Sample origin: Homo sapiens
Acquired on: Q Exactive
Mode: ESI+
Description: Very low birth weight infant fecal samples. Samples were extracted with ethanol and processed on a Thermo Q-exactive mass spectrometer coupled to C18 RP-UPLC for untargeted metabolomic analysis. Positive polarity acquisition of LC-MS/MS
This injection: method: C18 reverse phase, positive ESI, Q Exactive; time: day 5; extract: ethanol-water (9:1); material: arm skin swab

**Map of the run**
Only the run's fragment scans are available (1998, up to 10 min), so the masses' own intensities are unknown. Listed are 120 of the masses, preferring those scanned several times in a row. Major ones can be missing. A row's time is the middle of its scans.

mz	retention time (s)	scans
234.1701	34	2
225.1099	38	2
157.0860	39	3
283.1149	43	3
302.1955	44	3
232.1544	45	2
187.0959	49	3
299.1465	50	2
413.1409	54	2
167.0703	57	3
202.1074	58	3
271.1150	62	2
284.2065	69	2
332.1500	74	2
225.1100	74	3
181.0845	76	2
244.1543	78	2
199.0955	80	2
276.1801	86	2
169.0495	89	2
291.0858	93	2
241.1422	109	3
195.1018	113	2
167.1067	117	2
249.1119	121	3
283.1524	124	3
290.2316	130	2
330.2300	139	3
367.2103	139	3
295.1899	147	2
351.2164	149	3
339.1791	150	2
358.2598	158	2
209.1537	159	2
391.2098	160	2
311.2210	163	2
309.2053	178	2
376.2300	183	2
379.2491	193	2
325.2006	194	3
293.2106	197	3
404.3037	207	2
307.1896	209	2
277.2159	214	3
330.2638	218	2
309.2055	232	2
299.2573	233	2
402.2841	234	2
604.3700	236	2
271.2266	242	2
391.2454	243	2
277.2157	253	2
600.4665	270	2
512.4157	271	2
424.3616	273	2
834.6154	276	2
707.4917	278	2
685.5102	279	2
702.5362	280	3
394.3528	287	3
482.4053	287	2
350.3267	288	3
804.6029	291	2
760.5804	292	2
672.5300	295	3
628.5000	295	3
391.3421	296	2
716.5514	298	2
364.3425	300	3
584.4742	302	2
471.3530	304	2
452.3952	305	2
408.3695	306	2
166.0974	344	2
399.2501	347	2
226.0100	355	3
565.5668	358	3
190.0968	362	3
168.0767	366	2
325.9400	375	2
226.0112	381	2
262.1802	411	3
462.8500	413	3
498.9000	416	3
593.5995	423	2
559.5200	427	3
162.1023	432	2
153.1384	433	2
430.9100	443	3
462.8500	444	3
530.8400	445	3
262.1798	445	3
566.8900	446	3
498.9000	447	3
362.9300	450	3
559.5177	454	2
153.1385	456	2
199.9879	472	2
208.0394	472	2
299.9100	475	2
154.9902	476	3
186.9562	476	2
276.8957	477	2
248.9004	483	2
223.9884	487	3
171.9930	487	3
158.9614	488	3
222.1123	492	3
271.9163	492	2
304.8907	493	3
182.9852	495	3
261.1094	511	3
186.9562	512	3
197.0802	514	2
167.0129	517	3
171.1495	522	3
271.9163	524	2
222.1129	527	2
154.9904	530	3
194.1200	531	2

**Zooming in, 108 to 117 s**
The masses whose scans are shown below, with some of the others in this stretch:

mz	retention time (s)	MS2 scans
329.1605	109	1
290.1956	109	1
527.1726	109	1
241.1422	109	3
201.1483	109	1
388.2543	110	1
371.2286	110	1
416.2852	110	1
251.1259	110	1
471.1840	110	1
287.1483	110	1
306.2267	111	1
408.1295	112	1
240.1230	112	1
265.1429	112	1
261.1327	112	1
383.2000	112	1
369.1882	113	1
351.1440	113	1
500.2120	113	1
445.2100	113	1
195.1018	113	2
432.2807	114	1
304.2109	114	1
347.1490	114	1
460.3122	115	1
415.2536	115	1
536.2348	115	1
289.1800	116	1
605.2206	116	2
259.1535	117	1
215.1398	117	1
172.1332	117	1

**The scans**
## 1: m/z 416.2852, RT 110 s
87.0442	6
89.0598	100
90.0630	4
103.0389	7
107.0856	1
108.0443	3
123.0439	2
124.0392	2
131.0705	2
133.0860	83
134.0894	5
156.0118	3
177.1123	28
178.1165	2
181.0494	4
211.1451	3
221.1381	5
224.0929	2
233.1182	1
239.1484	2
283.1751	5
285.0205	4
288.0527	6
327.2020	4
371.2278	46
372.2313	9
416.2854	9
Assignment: C18H42NO9+; most likely C18H38O9 as [M+NH4]+. No structure assigned. Estimated probability 0.84. Class: Organooxygen compounds.
Ranked candidates for C18H38O9 [M+NH4]+: 3,6,9,12,15,18,21,24-octaoxahexacosan-1-ol, CCOCCOCCOCCOCCOCCOCCOCCOCCO: 0.41 | none of these: 0.59
Annotated peaks: m/z 87.0442 C4H7O2+ | m/z 89.0598 C4H9O2+ | m/z 103.0389 C4H7O3+ | m/z 133.0860 C6H13O3+ | m/z 177.1123 C8H17O4+ | m/z 221.1381 C10H21O5+ | m/z 283.1751 C12H27O7+ | m/z 371.2278 C16H35O9+ | m/z 416.2854 C18H42NO9+ precursor

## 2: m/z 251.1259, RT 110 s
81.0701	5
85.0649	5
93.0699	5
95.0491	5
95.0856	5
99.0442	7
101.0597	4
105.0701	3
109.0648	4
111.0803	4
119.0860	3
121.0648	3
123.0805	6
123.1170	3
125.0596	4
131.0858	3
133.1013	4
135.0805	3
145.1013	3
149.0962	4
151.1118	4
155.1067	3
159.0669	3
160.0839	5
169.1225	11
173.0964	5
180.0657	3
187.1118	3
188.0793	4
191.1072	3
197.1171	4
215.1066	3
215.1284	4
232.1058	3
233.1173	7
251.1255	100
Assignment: C12H20NaO4+; most likely C12H20O4 as [M+Na]+. No structure assigned. This scan alone may not settle the call. Estimated probability 0.78.
Annotated peaks: m/z 81.0701 C6H9+ | m/z 85.0649 C5H9O+ | m/z 93.0699 C7H9+ | m/z 95.0491 C6H7O+ | m/z 95.0856 C7H11+ | m/z 99.0442 C5H7O2+ | m/z 101.0597 C5H9O2+ | m/z 105.0701 C8H9+ | m/z 109.0648 C7H9O+ | m/z 111.0803 C7H11O+ | m/z 119.0860 C9H11+ | m/z 121.0648 C8H9O+ | m/z 123.1170 C9H15+ | m/z 125.0596 C7H9O2+ | m/z 131.0858 C10H11+ | m/z 133.1013 C10H13+ | m/z 135.0805 C9H11O+ | m/z 145.1013 C11H13+ | m/z 149.0962 C10H13O+ | m/z 151.1118 C10H15O+ | m/z 155.1067 C9H15O2+ | m/z 169.1225 C10H17O2+ | m/z 173.0964 C12H13O+ | m/z 191.1072 C12H15O2+ | m/z 197.1171 C11H17O3+ | m/z 215.1284 C11H19O4+ | m/z 251.1255 C12H20NaO4+ precursor

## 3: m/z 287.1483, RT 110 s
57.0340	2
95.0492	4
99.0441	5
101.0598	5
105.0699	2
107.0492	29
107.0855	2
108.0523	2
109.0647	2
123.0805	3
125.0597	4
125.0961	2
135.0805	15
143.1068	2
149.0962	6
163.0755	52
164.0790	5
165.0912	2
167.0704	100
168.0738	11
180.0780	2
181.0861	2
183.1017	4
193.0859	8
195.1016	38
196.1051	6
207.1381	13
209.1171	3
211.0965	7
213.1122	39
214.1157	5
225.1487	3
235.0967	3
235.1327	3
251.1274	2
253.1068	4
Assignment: C14H23O6+; most likely C14H22O6 as [M+H]+. No structure assigned. Estimated probability 0.86.
Ranked candidates for C14H22O6 [M+H]+: COc1cc(CCCO)cc(OC)c1OC(CO)CO: 0.14 | none of these: 0.86
Annotated peaks: m/z 99.0441 C5H7O2+ | m/z 101.0598 C5H9O2+ | m/z 107.0492 C7H7O+ | m/z 125.0597 C7H9O2+ | m/z 135.0805 C9H11O+ | m/z 149.0962 C10H13O+ | m/z 167.0704 C9H11O3+ | m/z 193.0859 C11H13O3+ | m/z 195.1016 C11H15O3+ | m/z 207.1381 C13H19O2+ | m/z 211.0965 C11H15O4+ | m/z 213.1122 C11H17O4+ | m/z 253.1068 C13H17O5+

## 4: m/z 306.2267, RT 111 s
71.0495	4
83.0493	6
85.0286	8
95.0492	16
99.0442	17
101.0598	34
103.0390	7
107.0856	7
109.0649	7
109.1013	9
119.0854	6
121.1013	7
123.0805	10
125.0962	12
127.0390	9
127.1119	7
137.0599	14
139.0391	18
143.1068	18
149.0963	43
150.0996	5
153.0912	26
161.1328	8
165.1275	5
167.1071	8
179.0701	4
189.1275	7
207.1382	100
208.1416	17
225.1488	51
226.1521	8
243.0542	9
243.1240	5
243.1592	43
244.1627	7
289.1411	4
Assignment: C15H32NO5+; most likely C15H28O5 as [M+NH4]+. No structure assigned. This scan alone may not settle the call. Estimated probability 0.70.
Annotated peaks: m/z 83.0493 C5H7O+ | m/z 85.0286 C4H5O2+ | m/z 95.0492 C6H7O+ | m/z 99.0442 C5H7O2+ | m/z 101.0598 C5H9O2+ | m/z 103.0390 C4H7O3+ | m/z 107.0856 C8H11+ | m/z 109.0649 C7H9O+ | m/z 109.1013 C8H13+ | m/z 119.0854 C9H11+ | m/z 121.1013 C9H13+ | m/z 125.0962 C8H13O+ | m/z 127.0390 C6H7O3+ | m/z 127.1119 C8H15O+ | m/z 137.0599 C8H9O2+ | m/z 139.0391 C7H7O3+ | m/z 143.1068 C8H15O2+ | m/z 149.0963 C10H13O+ | m/z 153.0912 C9H13O2+ | m/z 161.1328 C12H17+ | m/z 165.1275 C11H17O+ | m/z 167.1071 C10H15O2+ | m/z 189.1275 C13H17O+ | m/z 207.1382 C13H19O2+ | m/z 225.1488 C13H21O3+ | m/z 243.1592 C13H23O4+

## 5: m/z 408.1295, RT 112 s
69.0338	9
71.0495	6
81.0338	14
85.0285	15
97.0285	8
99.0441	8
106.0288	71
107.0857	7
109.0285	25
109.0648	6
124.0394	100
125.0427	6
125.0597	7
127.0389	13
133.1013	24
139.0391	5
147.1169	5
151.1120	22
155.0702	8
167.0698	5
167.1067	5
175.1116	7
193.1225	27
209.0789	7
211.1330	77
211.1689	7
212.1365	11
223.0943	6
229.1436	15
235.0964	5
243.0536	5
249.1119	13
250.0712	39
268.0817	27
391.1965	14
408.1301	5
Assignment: C19H22NO9+; most likely C19H21NO9 as [M+H]+. No structure assigned. Estimated probability 0.80. Class: Organooxygen compounds.
Annotated peaks: m/z 69.0338 C4H5O+ | m/z 71.0495 C4H7O+ | m/z 81.0338 C5H5O+ | m/z 85.0285 C4H5O2+ | m/z 97.0285 C5H5O2+ | m/z 99.0441 C5H7O2+ | m/z 106.0288 C6H4NO+ | m/z 107.0857 C8H11+ | m/z 109.0285 C6H5O2+ | m/z 109.0648 C7H9O+ | m/z 124.0394 C6H6NO2+ | m/z 125.0597 C7H9O2+ | m/z 127.0389 C6H7O3+ | m/z 133.1013 C10H13+ | m/z 139.0391 C7H7O3+ | m/z 147.1169 C11H15+ | m/z 151.1120 C10H15O+ | m/z 155.0702 C8H11O3+ | m/z 167.0698 C9H11O3+ | m/z 167.1067 C10H15O2+ | m/z 175.1116 C12H15O+ | m/z 193.1225 C12H17O2+ | m/z 235.0964 C13H15O4+ | m/z 249.1119 C14H17O4+ | m/z 250.0712 C12H12NO5+ | m/z 268.0817 C12H14NO6+ | m/z 408.1301 C19H22NO9+ precursor

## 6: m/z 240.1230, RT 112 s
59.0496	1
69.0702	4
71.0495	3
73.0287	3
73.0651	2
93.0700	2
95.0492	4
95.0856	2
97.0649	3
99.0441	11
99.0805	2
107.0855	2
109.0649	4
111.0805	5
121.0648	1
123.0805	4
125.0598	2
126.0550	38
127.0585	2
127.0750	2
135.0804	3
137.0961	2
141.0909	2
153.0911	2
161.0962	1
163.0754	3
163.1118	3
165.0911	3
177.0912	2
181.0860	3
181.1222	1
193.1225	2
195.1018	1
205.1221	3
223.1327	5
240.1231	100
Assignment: C12H18NO4+; most likely C12H17NO4 as [M+H]+. No structure assigned. Estimated probability 0.82.
Annotated peaks: m/z 69.0702 C5H9+ | m/z 71.0495 C4H7O+ | m/z 73.0287 C3H5O2+ | m/z 73.0651 C4H9O+ | m/z 93.0700 C7H9+ | m/z 95.0492 C6H7O+ | m/z 95.0856 C7H11+ | m/z 97.0649 C6H9O+ | m/z 99.0441 C5H7O2+ | m/z 99.0805 C6H11O+ | m/z 107.0855 C8H11+ | m/z 109.0649 C7H9O+ | m/z 111.0805 C7H11O+ | m/z 125.0598 C7H9O2+ | m/z 126.0550 C6H8NO2+ | m/z 127.0750 C7H11O2+ | m/z 135.0804 C9H11O+ | m/z 137.0961 C9H13O+ | m/z 141.0909 C8H13O2+ | m/z 153.0911 C9H13O2+ | m/z 163.0754 C10H11O2+ | m/z 163.1118 C11H15O+ | m/z 165.0911 C10H13O2+ | m/z 177.0912 C11H13O2+ | m/z 181.0860 C10H13O3+ | m/z 240.1231 C12H18NO4+ precursor

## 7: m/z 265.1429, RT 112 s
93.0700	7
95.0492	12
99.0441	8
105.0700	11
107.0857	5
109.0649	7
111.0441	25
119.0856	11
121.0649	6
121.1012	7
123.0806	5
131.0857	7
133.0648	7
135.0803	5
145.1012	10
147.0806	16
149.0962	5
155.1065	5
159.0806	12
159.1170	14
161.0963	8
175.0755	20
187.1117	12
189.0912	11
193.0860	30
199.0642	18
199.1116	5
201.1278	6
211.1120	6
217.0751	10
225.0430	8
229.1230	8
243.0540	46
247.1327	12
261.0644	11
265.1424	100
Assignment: The ion is C15H21O4+. This scan alone may not settle the call. Estimated probability 0.97.
Annotated peaks: m/z 93.0700 C7H9+ | m/z 95.0492 C6H7O+ | m/z 99.0441 C5H7O2+ | m/z 105.0700 C8H9+ | m/z 107.0857 C8H11+ | m/z 109.0649 C7H9O+ | m/z 111.0441 C6H7O2+ | m/z 119.0856 C9H11+ | m/z 121.0649 C8H9O+ | m/z 121.1012 C9H13+ | m/z 131.0857 C10H11+ | m/z 133.0648 C9H9O+ | m/z 135.0803 C9H11O+ | m/z 145.1012 C11H13+ | m/z 147.0806 C10H11O+ | m/z 149.0962 C10H13O+ | m/z 155.1065 C9H15O2+ | m/z 159.0806 C11H11O+ | m/z 159.1170 C12H15+ | m/z 161.0963 C11H13O+ | m/z 175.0755 C11H11O2+ | m/z 187.1117 C13H15O+ | m/z 189.0912 C12H13O2+ | m/z 193.0860 C11H13O3+ | m/z 199.1116 C14H15O+ | m/z 201.1278 C14H17O+ | m/z 211.1120 C15H15O+ | m/z 229.1230 C15H17O2+ | m/z 247.1327 C15H19O3+ | m/z 265.1424 C15H21O4+ precursor

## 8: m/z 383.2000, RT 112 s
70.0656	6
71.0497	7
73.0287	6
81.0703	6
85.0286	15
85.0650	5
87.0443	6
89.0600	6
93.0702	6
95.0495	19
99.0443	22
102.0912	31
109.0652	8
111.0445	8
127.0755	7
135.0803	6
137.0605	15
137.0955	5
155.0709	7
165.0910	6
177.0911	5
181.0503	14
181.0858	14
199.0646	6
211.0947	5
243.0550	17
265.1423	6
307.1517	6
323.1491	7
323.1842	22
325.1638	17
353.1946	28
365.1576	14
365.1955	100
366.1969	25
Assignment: Low-mass fragments fit 155.0709 C8H11O3+, 137.0605 C8H9O2+, 127.0755 C7H11O2+, 111.0445 C6H7O2+, 109.0652 C7H9O+, 99.0443 C5H7O2+, 95.0495 C6H7O+, 93.0702 C7H9+, 89.0600 C4H9O2+, 87.0443 C4H7O2+, 85.0650 C5H9O+, 85.0286 C4H5O2+, 81.0703 C6H9+, 73.0287 C3H5O2+, 71.0497 C4H7O+, 70.0656 C4H8N+. No formula scored well. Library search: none.

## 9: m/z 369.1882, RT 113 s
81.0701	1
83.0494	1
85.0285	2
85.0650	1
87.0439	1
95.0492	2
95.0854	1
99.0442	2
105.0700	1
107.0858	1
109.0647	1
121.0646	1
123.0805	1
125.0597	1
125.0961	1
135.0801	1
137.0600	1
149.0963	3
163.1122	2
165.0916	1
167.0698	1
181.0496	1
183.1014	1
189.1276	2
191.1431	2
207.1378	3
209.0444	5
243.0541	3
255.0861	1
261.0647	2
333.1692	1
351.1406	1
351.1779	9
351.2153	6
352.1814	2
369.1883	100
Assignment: Best ion formula, uncertain: C17H30NaO7+. The call may need more than this one scan. Estimated probability 0.65.
Annotated peaks: m/z 81.0701 C6H9+ | m/z 83.0494 C5H7O+ | m/z 85.0285 C4H5O2+ | m/z 85.0650 C5H9O+ | m/z 87.0439 C4H7O2+ | m/z 95.0492 C6H7O+ | m/z 95.0854 C7H11+ | m/z 99.0442 C5H7O2+ | m/z 105.0700 C8H9+ | m/z 107.0858 C8H11+ | m/z 109.0647 C7H9O+ | m/z 121.0646 C8H9O+ | m/z 125.0597 C7H9O2+ | m/z 125.0961 C8H13O+ | m/z 135.0801 C9H11O+ | m/z 137.0600 C8H9O2+ | m/z 149.0963 C10H13O+ | m/z 163.1122 C11H15O+ | m/z 165.0916 C10H13O2+ | m/z 167.0698 C9H11O3+ | m/z 181.0496 C9H9O4+ | m/z 183.1014 C10H15O3+ | m/z 189.1276 C13H17O+ | m/z 191.1431 C13H19O+ | m/z 207.1378 C13H19O2+ | m/z 351.1779 C17H28NaO6+ | m/z 369.1883 C17H30NaO7+ precursor

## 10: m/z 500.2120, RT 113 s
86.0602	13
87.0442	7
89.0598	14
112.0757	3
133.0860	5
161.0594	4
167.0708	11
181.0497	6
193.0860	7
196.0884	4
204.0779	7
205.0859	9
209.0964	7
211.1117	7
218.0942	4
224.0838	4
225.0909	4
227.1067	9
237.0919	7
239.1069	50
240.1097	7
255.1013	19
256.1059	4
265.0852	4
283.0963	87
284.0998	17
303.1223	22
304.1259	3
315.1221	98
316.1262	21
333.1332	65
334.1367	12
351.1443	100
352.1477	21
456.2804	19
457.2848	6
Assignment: C23H34NO11+; most likely C23H30O11 as [M+NH4]+. No structure assigned. Estimated probability 0.95.
Annotated peaks: m/z 87.0442 C4H7O2+ | m/z 89.0598 C4H9O2+ | m/z 133.0860 C6H13O3+ | m/z 167.0708 C9H11O3+ | m/z 181.0497 C9H9O4+ | m/z 193.0860 C11H13O3+ | m/z 205.0859 C12H13O3+ | m/z 209.0964 C15H13O+ | m/z 211.1117 C15H15O+ | m/z 227.1067 C15H15O2+ | m/z 237.0919 C16H13O2+ | m/z 239.1069 C16H15O2+ | m/z 255.1013 C16H15O3+ | m/z 303.1223 C17H19O5+ | m/z 333.1332 C18H21O6+ | m/z 351.1443 C18H23O7+

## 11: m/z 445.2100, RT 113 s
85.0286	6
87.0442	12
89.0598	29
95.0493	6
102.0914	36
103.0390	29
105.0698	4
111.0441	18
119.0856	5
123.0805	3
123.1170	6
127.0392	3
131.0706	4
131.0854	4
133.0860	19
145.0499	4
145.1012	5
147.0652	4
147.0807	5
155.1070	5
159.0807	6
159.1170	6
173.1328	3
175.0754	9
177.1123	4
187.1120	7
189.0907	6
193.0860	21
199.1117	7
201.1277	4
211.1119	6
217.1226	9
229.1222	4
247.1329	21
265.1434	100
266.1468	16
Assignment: Tentatively dihydrophaseic acid 4-O-glucoside, CC(C=CC1(O)C2(C)COC1(C)CC(OC1OC(CO)C(O)C(O)C1O)C2)=CC(=O)O or a related isomer (C21H32O10, [M+H]+). Estimated probability 0.57.
Ranked candidates for C21H32O10 [M+H]+: dihydrophaseic acid 4-O-glucoside, CC(C=CC1(O)C2(C)COC1(C)CC(OC1OC(CO)C(O)C(O)C1O)C2)=CC(=O)O: 0.27 | none of these: 0.73
Annotated peaks: m/z 85.0286 C4H5O2+ | m/z 87.0442 C4H7O2+ | m/z 89.0598 C4H9O2+ | m/z 95.0493 C6H7O+ | m/z 103.0390 C4H7O3+ | m/z 105.0698 C8H9+ | m/z 111.0441 C6H7O2+ | m/z 119.0856 C9H11+ | m/z 123.1170 C9H15+ | m/z 131.0706 C6H11O3+ | m/z 133.0860 C6H13O3+ | m/z 145.0499 C6H9O4+ | m/z 145.1012 C11H13+ | m/z 147.0652 C6H11O4+ | m/z 147.0807 C10H11O+ | m/z 155.1070 C9H15O2+ | m/z 159.0807 C11H11O+ | m/z 159.1170 C12H15+ | m/z 175.0754 C11H11O2+ | m/z 177.1123 C8H17O4+ | m/z 187.1120 C13H15O+ | m/z 189.0907 C12H13O2+ | m/z 193.0860 C11H13O3+ | m/z 199.1117 C14H15O+ | m/z 201.1277 C14H17O+ | m/z 211.1119 C15H15O+ | m/z 217.1226 C14H17O2+ | m/z 229.1222 C15H17O2+ | m/z 247.1329 C15H19O3+ | m/z 265.1434 C15H21O4+

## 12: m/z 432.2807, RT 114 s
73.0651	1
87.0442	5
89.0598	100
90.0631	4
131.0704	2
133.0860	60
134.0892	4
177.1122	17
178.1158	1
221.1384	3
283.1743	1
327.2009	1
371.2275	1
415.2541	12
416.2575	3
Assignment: Likely Nonaethylene glycol, OCCOCCOCCOCCOCCOCCOCCOCCOCCO (C18H38O10, [M+NH4]+). Estimated probability 0.88.
Ranked candidates for C18H38O10 [M+NH4]+: Nonaethylene glycol, OCCOCCOCCOCCOCCOCCOCCOCCOCCO: 0.88 | none of these: 0.12
Annotated peaks: m/z 87.0442 C4H7O2+ | m/z 89.0598 C4H9O2+ (*CCOCCO) | m/z 133.0860 C6H13O3+ (*CCOCCOCCO) | m/z 177.1122 C8H17O4+ (*CCOCCOCCOCCO) | m/z 415.2541 C18H39O10+

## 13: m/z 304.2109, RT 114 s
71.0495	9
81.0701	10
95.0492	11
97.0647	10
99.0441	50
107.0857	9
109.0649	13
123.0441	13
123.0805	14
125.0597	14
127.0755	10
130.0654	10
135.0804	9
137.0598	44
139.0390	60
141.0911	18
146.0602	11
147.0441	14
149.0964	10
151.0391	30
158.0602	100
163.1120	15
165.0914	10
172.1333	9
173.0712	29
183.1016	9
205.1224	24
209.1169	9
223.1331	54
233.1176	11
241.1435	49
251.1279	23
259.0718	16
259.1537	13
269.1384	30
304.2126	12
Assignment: Neutral losses: C2H7N to 259.1537. Low-mass fragments fit 172.1333 C9H18NO2+, 141.0911 C8H13O2+, 130.0654 C9H8N+, 127.0755 C7H11O2+, 107.0857 C8H11+, 99.0441 C5H7O2+, 97.0647 C6H9O+, 95.0492 C6H7O+, 81.0701 C6H9+, 71.0495 C4H7O+. No formula scored well. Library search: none.

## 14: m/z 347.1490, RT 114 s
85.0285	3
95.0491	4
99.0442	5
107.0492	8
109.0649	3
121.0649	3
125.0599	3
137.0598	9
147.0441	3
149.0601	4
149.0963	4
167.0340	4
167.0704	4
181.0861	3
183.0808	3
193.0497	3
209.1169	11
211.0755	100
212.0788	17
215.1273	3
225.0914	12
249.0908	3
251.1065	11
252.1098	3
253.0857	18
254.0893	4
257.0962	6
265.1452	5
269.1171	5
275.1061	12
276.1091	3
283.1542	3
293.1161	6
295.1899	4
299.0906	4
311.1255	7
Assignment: Tentatively Oc1ccc2cc1-c1cc(ccc1O)CC(O)C(O)CC(O)C(O)C2 or a related isomer (C19H22O6, [M+H]+). Estimated probability 0.50.
Ranked candidates for C19H22O6 [M+H]+: Oc1ccc2cc1-c1cc(ccc1O)CC(O)C(O)CC(O)C(O)C2: 0.35 | Oc1ccc2cc1-c1cc(ccc1O)CC(O)C(O)C(O)CC(O)C2: 0.10 | none of these: 0.55
Annotated peaks: m/z 99.0442 C5H7O2+ | m/z 107.0492 C7H7O+ | m/z 137.0598 C8H9O2+ | m/z 209.1169 C12H17O3+ | m/z 211.0755 C14H11O2+ | m/z 225.0914 C15H13O2+ | m/z 251.1065 C17H15O2+ | m/z 253.0857 C16H13O3+ | m/z 257.0962 C19H13O+ | m/z 269.1171 C17H17O3+ | m/z 275.1061 C19H15O2+ | m/z 293.1161 C19H17O3+

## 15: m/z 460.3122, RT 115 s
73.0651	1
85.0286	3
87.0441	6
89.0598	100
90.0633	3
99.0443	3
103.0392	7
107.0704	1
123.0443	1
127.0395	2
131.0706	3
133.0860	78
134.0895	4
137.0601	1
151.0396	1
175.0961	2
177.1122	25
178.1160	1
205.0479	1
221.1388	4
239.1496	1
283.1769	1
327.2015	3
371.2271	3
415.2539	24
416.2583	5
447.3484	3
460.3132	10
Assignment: Tentatively PEG-10EO, CCOCCOCCOCCOCCOCCOCCOCCOCCOCCO (C20H42O10, [M+NH4]+). Estimated probability 0.55. Class: Organooxygen compounds.
Ranked candidates for C20H42O10 [M+NH4]+: PEG-10EO, CCOCCOCCOCCOCCOCCOCCOCCOCCOCCO: 0.55 | none of these: 0.45
Annotated peaks: m/z 87.0441 C4H7O2+ | m/z 89.0598 C4H9O2+ | m/z 103.0392 C4H7O3+ | m/z 133.0860 C6H13O3+ | m/z 177.1122 C8H17O4+ | m/z 221.1388 C10H21O5+ | m/z 415.2539 C18H39O10+ | m/z 460.3132 C20H46NO10+ precursor

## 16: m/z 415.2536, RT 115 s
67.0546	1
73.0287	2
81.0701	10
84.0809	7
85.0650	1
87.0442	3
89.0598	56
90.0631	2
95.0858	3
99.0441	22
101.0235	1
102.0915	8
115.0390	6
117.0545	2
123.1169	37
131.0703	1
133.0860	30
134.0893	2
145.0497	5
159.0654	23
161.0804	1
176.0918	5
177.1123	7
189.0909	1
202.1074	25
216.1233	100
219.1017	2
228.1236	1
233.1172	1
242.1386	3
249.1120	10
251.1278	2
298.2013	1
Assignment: Appears at about the same time as scan 12, and the two masses fit one molecule, C18H38O10, as [M+NH4]+ there and [M+H]+ here. So this ion is probably C18H39O10+.
Annotated peaks: m/z 81.0701 C6H9+ | m/z 89.0598 C4H9O2+ | m/z 99.0441 C5H7O2+ | m/z 115.0390 C5H7O3+ | m/z 123.1169 C9H15+ | m/z 133.0860 C6H13O3+ | m/z 145.0497 C6H9O4+ | m/z 159.0654 C7H11O4+ | m/z 177.1123 C8H17O4+

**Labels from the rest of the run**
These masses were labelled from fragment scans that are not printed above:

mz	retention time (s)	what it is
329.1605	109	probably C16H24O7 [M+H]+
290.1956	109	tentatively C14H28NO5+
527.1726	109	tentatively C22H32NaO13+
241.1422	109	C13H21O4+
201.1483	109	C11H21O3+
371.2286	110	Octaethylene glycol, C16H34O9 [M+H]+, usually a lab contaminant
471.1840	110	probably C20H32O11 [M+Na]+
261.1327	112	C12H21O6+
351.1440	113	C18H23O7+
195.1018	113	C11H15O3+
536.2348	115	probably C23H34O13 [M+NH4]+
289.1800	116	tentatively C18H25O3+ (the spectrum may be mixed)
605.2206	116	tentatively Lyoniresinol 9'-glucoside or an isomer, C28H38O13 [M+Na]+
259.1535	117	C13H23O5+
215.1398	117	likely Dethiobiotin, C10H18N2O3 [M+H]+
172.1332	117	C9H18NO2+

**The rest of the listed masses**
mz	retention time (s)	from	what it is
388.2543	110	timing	probably [M+NH4]+ of the molecule that gives 371.2286 (Octaethylene glycol), usually a lab contaminant
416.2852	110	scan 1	probably C18H38O9 [M+NH4]+, in a PEG-type series, so probably a contaminant
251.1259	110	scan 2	probably C12H20O4 [M+Na]+
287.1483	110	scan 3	probably C14H22O6 [M+H]+
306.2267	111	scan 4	probably C15H28O5 [M+NH4]+
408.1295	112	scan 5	probably C19H21NO9 [M+H]+
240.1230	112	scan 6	probably C12H17NO4 [M+H]+
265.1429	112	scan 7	probably C15H21O4+
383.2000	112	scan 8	not assigned
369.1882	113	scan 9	tentatively C17H30NaO7+
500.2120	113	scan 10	probably C23H30O11 [M+NH4]+
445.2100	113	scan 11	tentatively dihydrophaseic acid 4-O-glucoside or an isomer, C21H32O10 [M+H]+
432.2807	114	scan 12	likely Nonaethylene glycol, C18H38O10 [M+NH4]+, usually a lab contaminant
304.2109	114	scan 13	not assigned
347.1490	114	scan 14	tentatively Oc1ccc2cc1-c1cc(ccc1O)CC(O)C(O)CC(O)C(O)C2 or an isomer, C19H22O6 [M+H]+
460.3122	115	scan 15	tentatively PEG-10EO, C20H42O10 [M+NH4]+, usually a lab contaminant
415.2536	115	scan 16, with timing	probably [M+H]+ of the molecule that gives 432.2807 (likely Nonaethylene glycol), usually a lab contaminant

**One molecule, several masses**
- At 110 s, 2 masses probably come from one molecule, Octaethylene glycol (C16H34O9), usually a lab contaminant: 371.2286 [M+H]+ and 388.2543 [M+NH4]+.
- At 114 s, 2 masses probably come from one molecule, likely Nonaethylene glycol (C18H38O10), usually a lab contaminant: 432.2807 [M+NH4]+ and 415.2536 [M+H]+.